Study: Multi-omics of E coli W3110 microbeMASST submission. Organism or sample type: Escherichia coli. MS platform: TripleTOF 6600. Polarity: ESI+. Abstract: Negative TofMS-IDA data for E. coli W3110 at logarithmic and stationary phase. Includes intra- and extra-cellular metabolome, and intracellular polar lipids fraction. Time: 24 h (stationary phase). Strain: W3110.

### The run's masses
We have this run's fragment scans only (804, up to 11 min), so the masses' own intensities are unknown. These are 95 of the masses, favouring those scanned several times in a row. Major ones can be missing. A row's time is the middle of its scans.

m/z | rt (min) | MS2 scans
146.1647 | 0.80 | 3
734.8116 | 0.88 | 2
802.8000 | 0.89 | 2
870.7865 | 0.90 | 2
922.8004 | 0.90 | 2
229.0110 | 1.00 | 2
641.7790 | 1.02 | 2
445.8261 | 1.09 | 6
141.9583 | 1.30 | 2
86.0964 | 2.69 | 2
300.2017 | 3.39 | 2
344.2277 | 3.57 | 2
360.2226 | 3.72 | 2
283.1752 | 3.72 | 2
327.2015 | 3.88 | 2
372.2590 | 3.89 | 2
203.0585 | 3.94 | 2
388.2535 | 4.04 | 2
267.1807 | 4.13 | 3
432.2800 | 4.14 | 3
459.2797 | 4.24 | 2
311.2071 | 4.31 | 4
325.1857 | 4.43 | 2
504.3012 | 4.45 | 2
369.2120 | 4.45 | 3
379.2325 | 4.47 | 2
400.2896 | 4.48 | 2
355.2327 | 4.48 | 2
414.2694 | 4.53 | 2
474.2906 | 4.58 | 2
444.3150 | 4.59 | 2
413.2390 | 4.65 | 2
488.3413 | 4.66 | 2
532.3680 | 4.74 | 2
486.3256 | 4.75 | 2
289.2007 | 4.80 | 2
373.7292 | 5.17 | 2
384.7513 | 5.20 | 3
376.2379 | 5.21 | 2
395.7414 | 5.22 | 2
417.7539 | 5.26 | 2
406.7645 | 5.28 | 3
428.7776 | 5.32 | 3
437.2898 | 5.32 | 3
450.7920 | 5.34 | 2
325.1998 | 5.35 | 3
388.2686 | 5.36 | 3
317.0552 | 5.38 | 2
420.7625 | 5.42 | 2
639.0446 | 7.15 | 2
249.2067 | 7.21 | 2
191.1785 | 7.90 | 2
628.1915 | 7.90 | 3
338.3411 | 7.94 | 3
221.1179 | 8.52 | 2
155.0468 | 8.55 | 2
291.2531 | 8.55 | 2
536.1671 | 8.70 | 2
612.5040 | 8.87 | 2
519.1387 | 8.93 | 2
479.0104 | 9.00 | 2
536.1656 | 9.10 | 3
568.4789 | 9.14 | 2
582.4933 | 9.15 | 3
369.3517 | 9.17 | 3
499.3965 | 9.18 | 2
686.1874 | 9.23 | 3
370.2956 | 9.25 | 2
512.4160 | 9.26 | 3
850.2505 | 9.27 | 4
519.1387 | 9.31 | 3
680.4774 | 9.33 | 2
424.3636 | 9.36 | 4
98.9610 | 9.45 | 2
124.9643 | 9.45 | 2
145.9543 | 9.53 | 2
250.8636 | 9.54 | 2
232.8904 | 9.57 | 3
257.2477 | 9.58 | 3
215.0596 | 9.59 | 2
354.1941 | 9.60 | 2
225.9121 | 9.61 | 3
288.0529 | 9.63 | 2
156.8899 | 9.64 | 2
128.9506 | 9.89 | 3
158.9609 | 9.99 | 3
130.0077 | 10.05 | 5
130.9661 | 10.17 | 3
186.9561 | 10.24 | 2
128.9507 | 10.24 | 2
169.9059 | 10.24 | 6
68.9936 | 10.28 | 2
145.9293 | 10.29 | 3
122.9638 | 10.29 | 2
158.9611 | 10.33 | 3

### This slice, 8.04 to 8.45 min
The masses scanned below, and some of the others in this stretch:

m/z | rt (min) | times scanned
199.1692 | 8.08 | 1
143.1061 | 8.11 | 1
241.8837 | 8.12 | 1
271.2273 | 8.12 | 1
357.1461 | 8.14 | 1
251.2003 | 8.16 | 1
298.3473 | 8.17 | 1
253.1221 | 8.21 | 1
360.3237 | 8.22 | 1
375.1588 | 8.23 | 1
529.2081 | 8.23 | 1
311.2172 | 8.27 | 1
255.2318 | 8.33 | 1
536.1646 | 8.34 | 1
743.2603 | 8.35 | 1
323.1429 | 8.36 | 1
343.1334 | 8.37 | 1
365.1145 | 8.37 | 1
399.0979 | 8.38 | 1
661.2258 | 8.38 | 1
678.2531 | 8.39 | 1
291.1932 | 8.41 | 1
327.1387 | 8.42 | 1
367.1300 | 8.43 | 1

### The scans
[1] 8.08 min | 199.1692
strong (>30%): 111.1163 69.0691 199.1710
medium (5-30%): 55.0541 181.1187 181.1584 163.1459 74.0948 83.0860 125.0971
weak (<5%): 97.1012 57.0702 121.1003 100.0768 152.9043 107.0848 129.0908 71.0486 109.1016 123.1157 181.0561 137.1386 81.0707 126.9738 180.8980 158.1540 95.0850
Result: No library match. Tentative formulas, best first: C12H23O2+ 0.91. Assuming C12H23O2+: assigned ions: 181.1584 C12H21O+, 125.0971 C8H13O+, 111.1163 C8H15+, 97.1012 C7H13+, 83.0860 C6H11+, 69.0691 C5H9+, 57.0702 C4H9+, 55.0541 C4H7+.

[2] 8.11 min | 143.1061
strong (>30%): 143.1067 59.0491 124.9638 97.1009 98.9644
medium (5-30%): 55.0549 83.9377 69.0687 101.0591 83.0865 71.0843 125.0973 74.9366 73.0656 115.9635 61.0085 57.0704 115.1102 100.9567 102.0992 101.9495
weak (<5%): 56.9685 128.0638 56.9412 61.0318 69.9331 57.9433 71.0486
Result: The ion is C8H15O2+.

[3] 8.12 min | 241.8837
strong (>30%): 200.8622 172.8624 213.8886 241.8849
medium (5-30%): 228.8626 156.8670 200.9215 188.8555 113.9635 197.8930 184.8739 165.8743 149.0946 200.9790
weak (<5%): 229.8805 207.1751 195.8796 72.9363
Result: Reads as inorganic or metal-containing ion.

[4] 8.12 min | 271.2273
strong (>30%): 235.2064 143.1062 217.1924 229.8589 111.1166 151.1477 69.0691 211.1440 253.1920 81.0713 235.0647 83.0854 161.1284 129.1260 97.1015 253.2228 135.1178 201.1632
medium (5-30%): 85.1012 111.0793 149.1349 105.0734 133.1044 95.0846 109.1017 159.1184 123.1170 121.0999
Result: The ion is C16H31O3+.
Assigned peaks: 69.0691 C5H9+; 83.0854 C6H11+; 85.1012 C6H13+; 95.0846 C7H11+; 97.1015 C7H13+; 109.1017 C8H13+; 111.0793 C7H11O+; 111.1166 C8H15+; 121.0999 C9H13+; 123.1170 C9H15+; 135.1178 C10H15+; 143.1062 C8H15O2+; 151.1477 C11H19+; 201.1632 C15H21+; 235.2064 C16H27O+ loss of 2 H2O

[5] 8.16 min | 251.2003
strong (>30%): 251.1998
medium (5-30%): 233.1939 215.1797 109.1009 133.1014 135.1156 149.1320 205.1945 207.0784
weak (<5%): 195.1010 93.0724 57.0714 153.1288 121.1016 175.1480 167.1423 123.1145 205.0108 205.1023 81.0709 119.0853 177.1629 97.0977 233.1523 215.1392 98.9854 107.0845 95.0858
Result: The ion is C16H27O2+.
Assigned peaks: 81.0709 C6H9+; 95.0858 C7H11+; 107.0845 C8H11+; 109.1009 C8H13+; 119.0853 C9H11+; 121.1016 C9H13+; 133.1014 C10H13+; 135.1156 C10H15+; 149.1320 C11H17+; 167.1423 C11H19O+ loss of C5H8O; 175.1480 C13H19+ loss of C3H8O2; 177.1629 C13H21+ loss of C3H6O2; 205.1945 C15H25+ loss of CH2O2; 215.1797 C16H23+ loss of 2 H2O; 251.1998 precursor
Candidates, with the chance of each: Sclareolide, CC1(C)CCCC2(C)C1CCC1(C)OC(=O)CC12 as [M+H]+ 0.16; CC1CC2C(C)(C)CCCC2(C)C2CC(=O)OC12 as [M+H]+ 0.09; CC12CC(O)C3C(C)(C)C(O)CCC3(C)C1CCO2 as [M+H-H2O]+ 0.06; not listed 0.69

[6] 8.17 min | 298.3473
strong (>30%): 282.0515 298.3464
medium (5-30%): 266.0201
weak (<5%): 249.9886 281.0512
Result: Best ion formula, uncertain: C20H44N+. Much of the strong signal is not assigned to this ion.

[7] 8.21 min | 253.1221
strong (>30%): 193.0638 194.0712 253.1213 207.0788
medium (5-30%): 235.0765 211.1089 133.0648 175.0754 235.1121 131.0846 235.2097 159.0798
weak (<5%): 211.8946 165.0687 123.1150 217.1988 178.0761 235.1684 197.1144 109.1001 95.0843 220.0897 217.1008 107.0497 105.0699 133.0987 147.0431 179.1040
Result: The ion is C17H17O2+.
Assigned peaks: 131.0846 C10H11+; 133.0648 C9H9O+; 159.0798 C11H11O+ loss of C6H6O; 165.0687 C13H9+ loss of C4H8O2; 175.0754 C11H11O2+ loss of C6H6; 193.0638 C14H9O+ loss of C3H8O; 194.0712 C14H10O+•; 207.0788 C15H11O+ loss of C2H6O; 235.1121 C17H15O+ loss of H2O; 253.1213 precursor

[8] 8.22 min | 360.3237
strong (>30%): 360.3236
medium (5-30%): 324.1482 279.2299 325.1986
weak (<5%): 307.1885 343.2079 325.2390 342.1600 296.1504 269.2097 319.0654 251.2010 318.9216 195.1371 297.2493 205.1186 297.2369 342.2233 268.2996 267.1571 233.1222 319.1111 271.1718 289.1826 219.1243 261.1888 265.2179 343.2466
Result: Best ion formula, uncertain: C22H43NNaO+. This ion alone may not settle the call.

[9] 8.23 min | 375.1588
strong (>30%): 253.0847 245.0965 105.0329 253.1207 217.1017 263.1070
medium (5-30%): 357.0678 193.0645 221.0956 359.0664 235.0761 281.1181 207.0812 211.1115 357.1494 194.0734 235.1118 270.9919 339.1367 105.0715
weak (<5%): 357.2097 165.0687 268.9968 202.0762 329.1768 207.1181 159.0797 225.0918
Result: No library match. Tentative formulas, best first: C24H23O4+ 0.88. Assuming C24H23O4+: peaks explained: 357.1494 C24H21O3+, 339.1367 C24H19O2+, 281.1181 C18H17O3+, 263.1070 C18H15O2+, 253.1207 C17H17O2+, 253.0847 C16H13O3+, 245.0965 C18H13O+, 235.1118 C17H15O+, 235.0761 C16H11O2+, 221.0956 C16H13O+, 217.1017 C17H13+, 211.1115 C15H15O+, 207.0812 C15H11O+, 193.0645 C14H9O+, 165.0687 C13H9+, 105.0329 C7H5O+.

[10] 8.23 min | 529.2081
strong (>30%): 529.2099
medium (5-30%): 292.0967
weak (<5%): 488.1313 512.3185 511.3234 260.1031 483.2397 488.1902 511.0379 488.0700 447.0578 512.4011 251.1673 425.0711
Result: C32H30N2O4, seen as [M+Na]+; assigned to Asperphenamate, O=C(NC(COC(=O)C(Cc1ccccc1)NC(=O)c1ccccc1)Cc1ccccc1)c1ccccc1.
Assigned peaks: 260.1031 C16H15NNaO+; 292.0967 C18H14NO3+; 529.2099 precursor
Candidates for C32H30N2O4 [M+Na]+, with the chance of each: Asperphenamate, O=C(NC(COC(=O)C(Cc1ccccc1)NC(=O)c1ccccc1)Cc1ccccc1)c1ccccc1 0.99; not listed 0.01

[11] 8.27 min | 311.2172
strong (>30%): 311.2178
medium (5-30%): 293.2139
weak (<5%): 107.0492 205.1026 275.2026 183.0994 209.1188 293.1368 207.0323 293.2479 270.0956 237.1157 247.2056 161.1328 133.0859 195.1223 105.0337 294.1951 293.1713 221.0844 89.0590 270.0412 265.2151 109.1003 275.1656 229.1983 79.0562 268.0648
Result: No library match. No confident formula. Low-mass fragments fit 161.1328 C12H17+, 89.0590 C4H9O2+.

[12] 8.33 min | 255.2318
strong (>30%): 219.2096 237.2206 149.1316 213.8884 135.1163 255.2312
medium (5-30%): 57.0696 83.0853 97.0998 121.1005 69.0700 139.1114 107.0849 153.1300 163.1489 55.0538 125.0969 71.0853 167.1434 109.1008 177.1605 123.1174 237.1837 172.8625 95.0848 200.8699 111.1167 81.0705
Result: The ion is C16H31O2+.
Assigned peaks: 55.0538 C4H7+; 57.0696 C4H9+; 69.0700 C5H9+; 71.0853 C5H11+; 81.0705 C6H9+; 83.0853 C6H11+; 95.0848 C7H11+; 107.0849 C8H11+; 109.1008 C8H13+; 111.1167 C8H15+; 121.1005 C9H13+; 123.1174 C9H15+; 125.0969 C8H13O+; 135.1163 C10H15+; 139.1114 C9H15O+; 167.1434 C11H19O+ loss of C5H12O; 219.2096 C16H27+ loss of 2 H2O; 237.2206 C16H29O+ loss of H2O; 255.2312 precursor

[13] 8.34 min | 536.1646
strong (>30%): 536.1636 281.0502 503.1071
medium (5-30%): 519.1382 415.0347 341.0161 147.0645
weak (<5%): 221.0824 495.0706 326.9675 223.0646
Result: Reads as siloxane background ion.

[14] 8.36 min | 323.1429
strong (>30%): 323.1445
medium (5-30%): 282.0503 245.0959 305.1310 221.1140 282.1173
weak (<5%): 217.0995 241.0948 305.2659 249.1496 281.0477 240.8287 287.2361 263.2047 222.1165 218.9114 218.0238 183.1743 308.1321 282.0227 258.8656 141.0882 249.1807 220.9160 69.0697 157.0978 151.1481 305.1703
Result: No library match. No confident formula. Neutral losses: H2O to 305.1310, C6H6 to 245.0959. Low-mass fragments fit 151.1481 C11H19+, 69.0697 C5H9+.

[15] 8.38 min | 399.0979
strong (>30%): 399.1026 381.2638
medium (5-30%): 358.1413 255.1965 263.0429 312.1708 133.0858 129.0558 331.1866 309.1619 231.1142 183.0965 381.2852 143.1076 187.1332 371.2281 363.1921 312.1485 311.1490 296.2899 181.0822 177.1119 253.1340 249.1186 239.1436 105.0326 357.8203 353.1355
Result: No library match. No confident formula. Low-mass fragments fit 143.1076 C8H15O2+.

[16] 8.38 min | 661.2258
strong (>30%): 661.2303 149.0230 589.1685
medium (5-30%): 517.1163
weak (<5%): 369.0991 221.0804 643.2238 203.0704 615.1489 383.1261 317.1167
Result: Best ion formula, uncertain: C36H37O12+.
Assigned peaks: 149.0230 C8H5O3+; 203.0704 C12H11O3+; 221.0804 C12H13O4+; 369.0991 C20H17O7+; 517.1163 C28H21O10+; 589.1685 C32H29O11+ loss of C4H8O; 661.2303 precursor
Candidates for C36H36O12 [M+H]+, with the chance of each: O=C1OCCCCOC(=O)c2ccc(cc2)C(=O)OCCCCOC(=O)c2ccc(cc2)C(=O)OCCCCOC(=O)c2ccc1cc2 0.23; O=C1OCCCCOC(=O)c2cccc(c2)C(=O)OCCCCOC(=O)c2cccc(c2)C(=O)OCCCCOC(=O)c2cccc1c2 (in silico) 0.03; not listed 0.74

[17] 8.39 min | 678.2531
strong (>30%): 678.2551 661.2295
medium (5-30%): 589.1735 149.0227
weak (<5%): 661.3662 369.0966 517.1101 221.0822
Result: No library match. Tentative formulas, best first: C34H41NNaO12+ 0.41; C36H40NO12+ 0.36; C34H39F3NO10+ 0.09. Neutral losses: NH3 to 661.2295.

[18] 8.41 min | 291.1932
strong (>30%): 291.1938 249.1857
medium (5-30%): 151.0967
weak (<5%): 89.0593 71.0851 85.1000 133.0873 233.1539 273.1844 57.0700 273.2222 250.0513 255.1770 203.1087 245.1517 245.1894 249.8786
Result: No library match. No confident formula. Low-mass fragments fit 89.0593 C4H9O2+, 85.1000 C6H13+, 71.0851 C5H11+.

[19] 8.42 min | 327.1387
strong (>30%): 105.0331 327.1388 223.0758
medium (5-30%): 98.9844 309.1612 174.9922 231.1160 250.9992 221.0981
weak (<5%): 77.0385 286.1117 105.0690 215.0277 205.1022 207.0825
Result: Best ion formula, uncertain: C23H19O2+.
Assigned peaks: 77.0385 C6H5+; 105.0331 C7H5O+; 223.0758 C15H11O2+; 231.1160 C18H15+ loss of C5H4O2; 327.1388 precursor
Candidates for C23H18O2 [M+H]+, with the chance of each: (2-benzoyl-3-phenylcyclopropyl)-phenylmethanone, O=C(c1ccccc1)C1C(C(=O)c2ccccc2)C1c1ccccc1 0.20; phenyl-[3-(1-phenylethyl)-1-benzofuran-2-yl]methanone, CC(c1ccccc1)c1c(C(=O)c2ccccc2)oc2ccccc12 0.04; not listed 0.76

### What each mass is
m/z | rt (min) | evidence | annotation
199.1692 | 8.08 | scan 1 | unassigned
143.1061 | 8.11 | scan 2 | probably C8H15O2+
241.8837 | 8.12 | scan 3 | probably an inorganic or metal-containing ion
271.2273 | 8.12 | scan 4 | C16H31O3+
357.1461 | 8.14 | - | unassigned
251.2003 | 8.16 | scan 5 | C16H27O2+
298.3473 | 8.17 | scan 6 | tentatively C20H44N+ (the spectrum may be mixed)
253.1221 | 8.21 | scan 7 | C17H17O2+
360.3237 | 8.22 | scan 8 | tentatively C22H43NNaO+
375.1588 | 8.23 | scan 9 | unassigned
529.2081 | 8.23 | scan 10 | Asperphenamate, C32H30N2O4 [M+Na]+
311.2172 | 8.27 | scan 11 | unassigned
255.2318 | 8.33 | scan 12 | C16H31O2+
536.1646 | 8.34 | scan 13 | probably a siloxane background ion
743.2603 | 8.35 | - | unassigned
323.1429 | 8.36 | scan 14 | unassigned
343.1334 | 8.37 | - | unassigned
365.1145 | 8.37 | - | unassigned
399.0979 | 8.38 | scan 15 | unassigned
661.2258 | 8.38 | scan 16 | tentatively C36H37O12+
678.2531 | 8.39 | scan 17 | unassigned
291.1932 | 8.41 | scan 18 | unassigned
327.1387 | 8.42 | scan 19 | tentatively C23H19O2+
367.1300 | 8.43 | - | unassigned